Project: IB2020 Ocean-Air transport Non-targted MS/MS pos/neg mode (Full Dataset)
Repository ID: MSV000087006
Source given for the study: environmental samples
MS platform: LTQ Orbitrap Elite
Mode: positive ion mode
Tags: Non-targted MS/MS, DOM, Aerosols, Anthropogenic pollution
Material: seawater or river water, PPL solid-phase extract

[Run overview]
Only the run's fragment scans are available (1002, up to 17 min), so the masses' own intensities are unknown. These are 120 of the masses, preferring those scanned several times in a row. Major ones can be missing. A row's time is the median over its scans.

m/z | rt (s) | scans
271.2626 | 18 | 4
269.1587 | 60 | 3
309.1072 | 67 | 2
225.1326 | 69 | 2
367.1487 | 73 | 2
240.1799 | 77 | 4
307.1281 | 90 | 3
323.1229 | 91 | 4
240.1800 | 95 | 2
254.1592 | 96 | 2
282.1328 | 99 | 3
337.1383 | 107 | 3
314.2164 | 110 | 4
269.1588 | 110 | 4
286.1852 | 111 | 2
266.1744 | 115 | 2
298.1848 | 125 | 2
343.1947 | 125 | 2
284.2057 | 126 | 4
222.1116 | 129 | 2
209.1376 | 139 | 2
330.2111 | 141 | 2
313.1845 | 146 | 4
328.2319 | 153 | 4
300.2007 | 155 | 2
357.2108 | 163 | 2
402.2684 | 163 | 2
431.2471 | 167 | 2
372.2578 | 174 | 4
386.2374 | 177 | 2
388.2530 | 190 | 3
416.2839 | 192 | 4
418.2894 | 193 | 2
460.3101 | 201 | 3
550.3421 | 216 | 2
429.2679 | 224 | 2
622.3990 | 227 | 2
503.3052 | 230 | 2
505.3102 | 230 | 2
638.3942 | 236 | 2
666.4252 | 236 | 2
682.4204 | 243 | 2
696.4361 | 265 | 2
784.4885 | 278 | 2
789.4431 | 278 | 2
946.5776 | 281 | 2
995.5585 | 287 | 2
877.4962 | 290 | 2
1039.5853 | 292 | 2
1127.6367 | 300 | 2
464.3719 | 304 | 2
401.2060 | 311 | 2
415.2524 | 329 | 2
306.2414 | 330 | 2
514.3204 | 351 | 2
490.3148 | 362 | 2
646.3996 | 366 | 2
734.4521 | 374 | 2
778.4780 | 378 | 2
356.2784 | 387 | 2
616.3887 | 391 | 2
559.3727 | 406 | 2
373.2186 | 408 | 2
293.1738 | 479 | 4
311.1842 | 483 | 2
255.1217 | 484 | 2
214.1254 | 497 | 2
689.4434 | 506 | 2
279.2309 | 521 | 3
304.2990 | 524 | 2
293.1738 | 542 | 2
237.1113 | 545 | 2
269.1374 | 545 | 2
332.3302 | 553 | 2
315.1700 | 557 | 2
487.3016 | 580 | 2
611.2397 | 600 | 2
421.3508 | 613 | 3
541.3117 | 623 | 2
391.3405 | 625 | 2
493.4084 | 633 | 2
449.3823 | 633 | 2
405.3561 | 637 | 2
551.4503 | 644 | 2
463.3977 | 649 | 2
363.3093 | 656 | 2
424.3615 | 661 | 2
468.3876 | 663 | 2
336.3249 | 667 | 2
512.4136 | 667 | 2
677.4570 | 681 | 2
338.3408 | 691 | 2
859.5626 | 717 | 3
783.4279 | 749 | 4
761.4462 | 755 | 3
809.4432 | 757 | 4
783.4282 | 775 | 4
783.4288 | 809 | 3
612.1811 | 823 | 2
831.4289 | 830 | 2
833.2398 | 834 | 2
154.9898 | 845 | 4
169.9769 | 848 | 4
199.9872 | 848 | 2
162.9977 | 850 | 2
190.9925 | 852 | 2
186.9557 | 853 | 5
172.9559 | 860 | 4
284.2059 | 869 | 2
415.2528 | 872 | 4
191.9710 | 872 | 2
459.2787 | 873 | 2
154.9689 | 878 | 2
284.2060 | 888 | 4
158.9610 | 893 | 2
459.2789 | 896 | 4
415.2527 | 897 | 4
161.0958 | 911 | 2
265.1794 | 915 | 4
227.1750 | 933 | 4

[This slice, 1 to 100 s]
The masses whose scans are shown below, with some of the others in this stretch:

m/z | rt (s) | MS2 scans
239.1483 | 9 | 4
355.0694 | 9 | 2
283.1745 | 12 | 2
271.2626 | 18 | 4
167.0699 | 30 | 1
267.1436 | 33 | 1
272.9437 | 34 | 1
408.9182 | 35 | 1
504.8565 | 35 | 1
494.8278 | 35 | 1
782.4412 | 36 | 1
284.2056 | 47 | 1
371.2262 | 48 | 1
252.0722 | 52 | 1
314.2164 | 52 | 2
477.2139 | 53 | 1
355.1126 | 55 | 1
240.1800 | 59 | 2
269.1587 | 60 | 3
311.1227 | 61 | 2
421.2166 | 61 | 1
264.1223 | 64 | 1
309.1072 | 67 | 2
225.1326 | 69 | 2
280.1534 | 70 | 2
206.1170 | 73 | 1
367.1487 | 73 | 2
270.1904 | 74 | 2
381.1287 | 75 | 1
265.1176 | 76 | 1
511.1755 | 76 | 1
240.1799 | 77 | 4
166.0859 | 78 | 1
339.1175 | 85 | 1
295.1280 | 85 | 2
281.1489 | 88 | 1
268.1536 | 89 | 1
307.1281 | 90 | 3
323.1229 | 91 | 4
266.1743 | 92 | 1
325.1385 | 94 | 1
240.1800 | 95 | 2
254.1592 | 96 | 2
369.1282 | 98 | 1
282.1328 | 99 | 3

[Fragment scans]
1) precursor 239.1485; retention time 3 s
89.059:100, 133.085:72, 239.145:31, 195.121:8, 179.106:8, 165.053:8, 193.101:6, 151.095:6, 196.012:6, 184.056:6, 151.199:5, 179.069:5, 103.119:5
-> [M+H]+ of C10H22O6; best candidate, uncertain: pentaethylene glycol, OCCOCCOCCOCCOCCO. (p = 0.60). Likely class: Organooxygen compounds.
Peak formulas, by exact mass:
- 89.059: C4H9O2+
- 133.085: C6H13O3+
- 151.095: C6H15O4+
- 195.121: C8H19O5+
- 239.145: precursor
Structure candidates for C10H22O6 [M+H]+, most likely first:
- pentaethylene glycol, OCCOCCOCCOCCOCCO (0.60)
- not listed (0.40)

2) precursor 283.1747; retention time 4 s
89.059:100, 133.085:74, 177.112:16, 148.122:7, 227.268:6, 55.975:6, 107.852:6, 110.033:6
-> Likely Hexaethylene glycol, OCCOCCOCCOCCOCCOCCO or a close isomer (C12H26O7, [M+H]+). (p = 0.80). Likely class: Organooxygen compounds.
Peak formulas, by exact mass:
- 89.059: C4H9O2+
- 133.085: C6H13O3+
- 177.112: C8H17O4+
Structure candidates for C12H26O7 [M+H]+, most likely first:
- Hexaethylene glycol, OCCOCCOCCOCCOCCOCCO (0.44)
- not listed (0.56)

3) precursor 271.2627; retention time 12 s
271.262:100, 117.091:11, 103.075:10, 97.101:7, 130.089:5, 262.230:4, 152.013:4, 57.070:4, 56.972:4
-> Likely formula C17H34O2 ([M+H]+, ion C17H35O2+). (p = 0.84). Likely class: Fatty Acyls.
Peak formulas, by exact mass:
- 57.070: C4H9+
- 97.101: C7H13+
- 103.075: C5H11O2+
- 117.091: C6H13O2+
- 271.262: precursor
Structure candidates for C17H34O2 [M+H]+, most likely first:
- Ethyl pentadecanoate, CCCCCCCCCCCCCCC(=O)OCC (0.27)
- Methyl hexadecanoate, CCCCCCCCCCCCCCCC(=O)OC (0.06)
- undecyl hexanoate, CCCCCCCCCCCOC(=O)CCCCC (0.05)
- not listed (0.62)

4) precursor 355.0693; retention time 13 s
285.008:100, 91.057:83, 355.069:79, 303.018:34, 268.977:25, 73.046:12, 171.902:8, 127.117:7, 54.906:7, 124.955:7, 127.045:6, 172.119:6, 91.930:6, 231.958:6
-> Reads as siloxane background ion. (p = 0.95)

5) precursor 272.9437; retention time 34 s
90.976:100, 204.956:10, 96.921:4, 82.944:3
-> Reads as inorganic or metal-containing ion. (p = 0.80)

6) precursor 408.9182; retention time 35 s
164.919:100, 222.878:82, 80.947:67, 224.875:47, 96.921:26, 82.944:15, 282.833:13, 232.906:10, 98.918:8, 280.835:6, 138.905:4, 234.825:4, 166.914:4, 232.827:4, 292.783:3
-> Reads as inorganic or metal-containing ion. (p = 0.80)

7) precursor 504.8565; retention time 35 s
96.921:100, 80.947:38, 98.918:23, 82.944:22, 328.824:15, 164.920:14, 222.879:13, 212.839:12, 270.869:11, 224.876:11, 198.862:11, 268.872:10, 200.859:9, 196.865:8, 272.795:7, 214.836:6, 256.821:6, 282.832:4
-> Reads as inorganic or metal-containing ion. (p = 0.80)

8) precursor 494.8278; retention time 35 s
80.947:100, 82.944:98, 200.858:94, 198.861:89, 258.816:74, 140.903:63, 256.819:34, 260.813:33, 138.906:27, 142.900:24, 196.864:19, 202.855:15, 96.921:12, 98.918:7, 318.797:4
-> Reads as inorganic or metal-containing ion. (p = 0.80)

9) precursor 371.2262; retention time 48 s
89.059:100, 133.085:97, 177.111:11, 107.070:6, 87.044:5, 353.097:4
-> [M+H]+ of C16H34O9; best candidate, uncertain: Octaethylene glycol, OCCOCCOCCOCCOCCOCCOCCOCCO. (p = 0.56). Likely class: Organooxygen compounds.
Peak formulas, by exact mass:
- 87.044: C4H7O2+
- 89.059: C4H9O2+
- 107.070: C4H11O3+
- 133.085: C6H13O3+
- 177.111: C8H17O4+
Structure candidates for C16H34O9 [M+H]+, most likely first:
- Octaethylene glycol, OCCOCCOCCOCCOCCOCCOCCOCCO (0.56)
- not listed (0.44)

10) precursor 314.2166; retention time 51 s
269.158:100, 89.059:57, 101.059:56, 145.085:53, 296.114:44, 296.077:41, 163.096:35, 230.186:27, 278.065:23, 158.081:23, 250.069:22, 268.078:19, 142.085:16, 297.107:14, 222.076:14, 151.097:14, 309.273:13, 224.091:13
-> Ion formula probably C13H32NO7+. This scan alone may not settle the call. (p = 0.84).
Peak formulas, by exact mass:
- 89.059: C4H9O2+
- 101.059: C5H9O2+
- 145.085: C7H13O3+
- 158.081: C7H12NO3+
- 163.096: C7H15O4+
- 269.158: C11H25O7+

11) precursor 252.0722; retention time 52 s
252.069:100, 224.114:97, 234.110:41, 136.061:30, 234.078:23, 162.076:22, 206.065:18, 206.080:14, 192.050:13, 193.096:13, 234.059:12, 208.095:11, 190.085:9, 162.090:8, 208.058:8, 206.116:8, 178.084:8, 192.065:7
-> Likely formula C9H9N5O4 ([M+H]+, ion C9H10N5O4+).

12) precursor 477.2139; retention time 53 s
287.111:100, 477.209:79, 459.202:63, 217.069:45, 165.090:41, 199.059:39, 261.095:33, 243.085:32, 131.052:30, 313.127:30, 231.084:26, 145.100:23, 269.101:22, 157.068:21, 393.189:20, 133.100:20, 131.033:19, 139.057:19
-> Mass differences fit H2O to 459.202. Low-mass fragments fit 165.090 C10H13O2+, 145.100 C11H13+, 133.100 C10H13+, 131.033 C5H7O4+. Ranked ion formulas (unconfirmed): C22H37O9S+, score 0.20. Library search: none.

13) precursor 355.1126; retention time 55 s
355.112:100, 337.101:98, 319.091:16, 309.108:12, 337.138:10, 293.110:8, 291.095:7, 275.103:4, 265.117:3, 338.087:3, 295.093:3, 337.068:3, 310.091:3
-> Likely formula C15H18N2O8 ([M+H]+, ion C15H19N2O8+). This scan alone may not settle the call. (p = 0.81).
Peak formulas, by exact mass:
- 291.095: C14H15N2O5+
- 319.091: C15H15N2O6+
- 337.101: C15H17N2O7+
- 355.112: precursor

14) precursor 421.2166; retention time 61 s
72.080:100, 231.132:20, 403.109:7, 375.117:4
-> Low-mass fragments fit 72.080 C4H10N+. Ranked ion formulas (unconfirmed): C18H33N2O9+, score 0.39. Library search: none.

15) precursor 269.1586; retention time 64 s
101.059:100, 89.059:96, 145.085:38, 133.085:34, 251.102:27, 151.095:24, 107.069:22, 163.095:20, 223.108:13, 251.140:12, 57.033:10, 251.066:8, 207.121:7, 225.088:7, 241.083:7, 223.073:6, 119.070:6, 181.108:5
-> Ranked ion formulas (unconfirmed): C11H25O7+, score 0.77. Top candidate: [M+H]+ of C11H24O7. Assuming C11H25O7+: assigned ions: 207.121 C9H19O5+, 163.095 C7H15O4+, 151.095 C6H15O4+, 145.085 C7H13O3+, 133.085 C6H13O3+, 119.070 C5H11O3+, 107.069 C4H11O3+, 101.059 C5H9O2+, 89.059 C4H9O2+, 57.033 C3H5O+. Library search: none.

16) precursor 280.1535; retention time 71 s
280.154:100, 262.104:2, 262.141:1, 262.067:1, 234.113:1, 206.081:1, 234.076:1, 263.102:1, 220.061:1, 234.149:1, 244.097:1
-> Ion formula C15H22NO4+; adduct and structure open. Another ion of the same compound would help confirm this.

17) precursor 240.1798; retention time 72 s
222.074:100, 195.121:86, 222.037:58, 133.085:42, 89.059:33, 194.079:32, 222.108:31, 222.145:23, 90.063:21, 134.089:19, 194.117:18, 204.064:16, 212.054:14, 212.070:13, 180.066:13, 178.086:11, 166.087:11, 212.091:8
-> Ion formula probably C10H26NO5+.

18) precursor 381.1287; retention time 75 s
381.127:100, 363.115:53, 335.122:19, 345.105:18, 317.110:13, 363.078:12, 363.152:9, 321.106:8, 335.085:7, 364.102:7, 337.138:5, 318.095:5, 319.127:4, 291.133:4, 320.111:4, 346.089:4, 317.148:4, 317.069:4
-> Reads as metal adduct ion. (p = 0.64)

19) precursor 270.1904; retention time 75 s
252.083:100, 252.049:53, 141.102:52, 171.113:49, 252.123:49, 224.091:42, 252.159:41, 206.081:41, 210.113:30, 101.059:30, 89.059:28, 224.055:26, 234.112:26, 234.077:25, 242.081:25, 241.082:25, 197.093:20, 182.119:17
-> No formula scored well. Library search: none.

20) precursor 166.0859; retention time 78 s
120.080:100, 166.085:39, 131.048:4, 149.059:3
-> Likely Phenylalanine, NC(Cc1ccccc1)C(=O)O (C9H11NO2, [M+H]+). (p = 0.75).
Peak formulas, by exact mass:
- 120.080: C8H10N+ phenylalanine immonium
- 131.048: C9H7O+
- 166.085: precursor
Structure candidates for C9H11NO2 [M+H]+, most likely first:
- Phenylalanine, NC(Cc1ccccc1)C(=O)O (0.75)
- not listed (0.25)

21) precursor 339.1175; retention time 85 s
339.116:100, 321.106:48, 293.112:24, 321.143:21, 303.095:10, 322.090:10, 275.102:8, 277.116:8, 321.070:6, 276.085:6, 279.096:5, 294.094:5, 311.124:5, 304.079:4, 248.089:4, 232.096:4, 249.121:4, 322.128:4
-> Likely formula C15H18N2O7 ([M+H]+, ion C15H19N2O7+). (p = 0.86).
Peak formulas, by exact mass:
- 232.096: C13H14NO3+
- 248.089: C13H14NO4+
- 249.121: C13H17N2O3+
- 276.085: C14H14NO5+
- 277.116: C14H17N2O4+
- 279.096: C13H15N2O5+
- 293.112: C14H17N2O5+
- 294.094: C14H16NO6+
- 303.095: C15H15N2O5+
- 304.079: C15H14NO6+
- 321.106: C15H17N2O6+
- 322.090: C15H16NO7+
- 339.116: precursor

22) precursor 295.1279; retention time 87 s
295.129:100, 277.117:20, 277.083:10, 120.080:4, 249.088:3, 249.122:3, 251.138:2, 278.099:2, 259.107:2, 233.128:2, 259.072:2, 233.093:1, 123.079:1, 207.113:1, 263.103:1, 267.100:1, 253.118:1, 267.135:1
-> Mass differences fit H2O to 277.117, CH2O2 to 249.122. Low-mass fragments fit 123.079 C8H11O+, 120.080 C8H10N+. Possible markers: 120.080 (phenylalanine immonium). No formula scored well. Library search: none.

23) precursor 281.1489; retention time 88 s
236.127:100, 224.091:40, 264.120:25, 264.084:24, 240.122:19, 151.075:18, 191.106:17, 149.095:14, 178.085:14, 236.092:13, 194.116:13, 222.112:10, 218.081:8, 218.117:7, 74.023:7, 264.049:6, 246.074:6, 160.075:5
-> Ion formula probably C14H21N2O4+. This scan alone may not settle the call. (p = 0.87).
Peak formulas, by exact mass:
- 74.023: C2H4NO2+
- 149.095: C10H13O+
- 151.075: C9H11O2+
- 160.075: C10H10NO+
- 178.085: C10H12NO2+
- 191.106: C12H15O2+
- 194.116: C11H16NO2+
- 218.117: C13H16NO2+
- 222.112: C12H16NO3+
- 224.091: C11H14NO4+
- 236.127: C13H18NO3+
- 240.122: C12H18NO4+

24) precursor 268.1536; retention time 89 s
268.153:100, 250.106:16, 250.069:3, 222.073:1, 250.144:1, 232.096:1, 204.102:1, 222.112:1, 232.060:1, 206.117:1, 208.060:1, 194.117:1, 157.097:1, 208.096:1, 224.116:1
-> Ion formula probably C14H22NO4+. Another ion of the same compound would help confirm this.

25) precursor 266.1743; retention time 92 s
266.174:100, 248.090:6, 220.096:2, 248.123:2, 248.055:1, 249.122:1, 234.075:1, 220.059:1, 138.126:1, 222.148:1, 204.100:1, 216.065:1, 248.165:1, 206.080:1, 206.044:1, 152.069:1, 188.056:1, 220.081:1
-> Ion formula probably C15H24NO3+. This scan alone may not settle the call.

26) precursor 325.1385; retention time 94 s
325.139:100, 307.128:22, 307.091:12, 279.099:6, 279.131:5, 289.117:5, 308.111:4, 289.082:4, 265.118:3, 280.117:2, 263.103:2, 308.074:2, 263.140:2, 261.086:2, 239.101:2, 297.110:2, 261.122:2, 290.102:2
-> Likely formula C15H20N2O6 ([M+H]+, ion C15H21N2O6+). (p = 0.78).
Peak formulas, by exact mass:
- 239.101: C11H15N2O4+
- 261.086: C13H13N2O4+
- 261.122: C14H17N2O3+
- 279.131: C14H19N2O4+
- 289.117: C15H17N2O4+
- 307.128: C15H19N2O5+
- 308.111: C15H18NO6+
- 325.139: precursor

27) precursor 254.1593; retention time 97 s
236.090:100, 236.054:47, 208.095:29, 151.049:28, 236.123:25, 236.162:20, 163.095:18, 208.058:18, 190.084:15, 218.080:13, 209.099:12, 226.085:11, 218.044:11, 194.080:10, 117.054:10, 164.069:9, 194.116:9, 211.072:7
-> Ion formula C10H24NO6+; adduct and structure open. This scan alone may not settle the call.

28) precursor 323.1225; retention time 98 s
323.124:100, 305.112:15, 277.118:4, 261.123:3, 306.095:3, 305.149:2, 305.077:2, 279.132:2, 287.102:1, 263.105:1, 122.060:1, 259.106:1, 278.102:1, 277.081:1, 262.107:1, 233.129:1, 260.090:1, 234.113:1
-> Mass differences fit NH3 to 306.095, H2O to 305.112, CO2 to 279.132. Low-mass fragments fit 122.060 C7H8NO+. Ranked ion formulas (unconfirmed): C13H21ClN4NaO2+, score 0.09. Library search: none.

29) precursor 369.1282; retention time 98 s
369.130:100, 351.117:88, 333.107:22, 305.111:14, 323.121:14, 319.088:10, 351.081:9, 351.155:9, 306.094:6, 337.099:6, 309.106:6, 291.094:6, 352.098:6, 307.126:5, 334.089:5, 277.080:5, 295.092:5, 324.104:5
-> Mass differences fit H2O to 351.117, 2 H2O to 333.107, CH2O2 to 323.121, CH2O2 + H2O to 305.111. Ranked ion formulas (unconfirmed): C16H21N2O8+, score 0.97. Top candidate: [M+H]+ of C16H20N2O8. Assuming C16H21N2O8+: fragment formulas: 351.117 C16H19N2O7+, 334.089 C16H16NO7+, 333.107 C16H17N2O6+, 323.121 C15H19N2O6+, 309.106 C14H17N2O6+, 305.111 C15H17N2O5+, 277.080 C13H13N2O5+. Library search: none.

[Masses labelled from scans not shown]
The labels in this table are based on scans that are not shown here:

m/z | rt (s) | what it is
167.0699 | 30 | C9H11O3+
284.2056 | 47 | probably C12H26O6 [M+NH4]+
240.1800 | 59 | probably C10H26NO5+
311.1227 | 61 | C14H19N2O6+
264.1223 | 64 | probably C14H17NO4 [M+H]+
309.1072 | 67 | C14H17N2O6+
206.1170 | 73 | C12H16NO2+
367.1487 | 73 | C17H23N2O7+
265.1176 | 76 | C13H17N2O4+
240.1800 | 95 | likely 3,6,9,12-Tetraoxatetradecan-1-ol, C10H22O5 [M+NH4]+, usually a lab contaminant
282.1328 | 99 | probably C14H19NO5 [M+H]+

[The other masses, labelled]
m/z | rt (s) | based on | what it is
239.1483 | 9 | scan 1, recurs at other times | tentatively pentaethylene glycol, C10H22O6 [M+H]+, usually a lab contaminant (perhaps background, or a peak's tail)
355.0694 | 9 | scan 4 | probably a siloxane background ion
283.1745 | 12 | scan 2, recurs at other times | likely Hexaethylene glycol or an isomer, C12H26O7 [M+H]+, usually a lab contaminant (perhaps background, or a peak's tail)
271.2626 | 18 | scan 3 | probably C17H34O2 [M+H]+
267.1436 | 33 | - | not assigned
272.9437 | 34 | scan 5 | probably an inorganic or metal-containing ion
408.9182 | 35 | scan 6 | probably an inorganic or metal-containing ion
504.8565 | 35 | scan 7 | probably an inorganic or metal-containing ion
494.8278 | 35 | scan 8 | probably an inorganic or metal-containing ion
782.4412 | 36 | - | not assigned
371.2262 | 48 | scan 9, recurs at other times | tentatively Octaethylene glycol, C16H34O9 [M+H]+, usually a lab contaminant (perhaps background, or a peak's tail)
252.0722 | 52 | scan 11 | probably C9H9N5O4 [M+H]+
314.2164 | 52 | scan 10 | tentatively C13H32NO7+
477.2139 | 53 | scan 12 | not assigned
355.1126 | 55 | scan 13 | probably C15H18N2O8 [M+H]+
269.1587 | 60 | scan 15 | not assigned
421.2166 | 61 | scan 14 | not assigned
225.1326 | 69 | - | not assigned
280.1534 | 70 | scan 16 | probably C15H22NO4+
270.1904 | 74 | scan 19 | not assigned
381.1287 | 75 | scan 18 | probably a metal adduct ion
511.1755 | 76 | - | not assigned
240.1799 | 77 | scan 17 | tentatively C10H26NO5+
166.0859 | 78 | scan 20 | likely Phenylalanine, C9H11NO2 [M+H]+
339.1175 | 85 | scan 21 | probably C15H18N2O7 [M+H]+
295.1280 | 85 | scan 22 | not assigned
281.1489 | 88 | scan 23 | tentatively C14H21N2O4+
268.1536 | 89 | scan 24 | tentatively C14H22NO4+
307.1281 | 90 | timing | probably [M+H-H2O]+ of the molecule that gives 325.1385 (C15H20N2O6)
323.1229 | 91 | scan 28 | not assigned
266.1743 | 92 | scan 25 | tentatively C15H24NO3+
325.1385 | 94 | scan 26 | probably C15H20N2O6 [M+H]+
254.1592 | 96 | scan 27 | probably C10H24NO6+
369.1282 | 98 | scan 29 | not assigned

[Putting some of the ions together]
- At 94 s, 2 masses probably come from one molecule, C15H20N2O6: 325.1385 [M+H]+ and 307.1281 [M+H-H2O]+.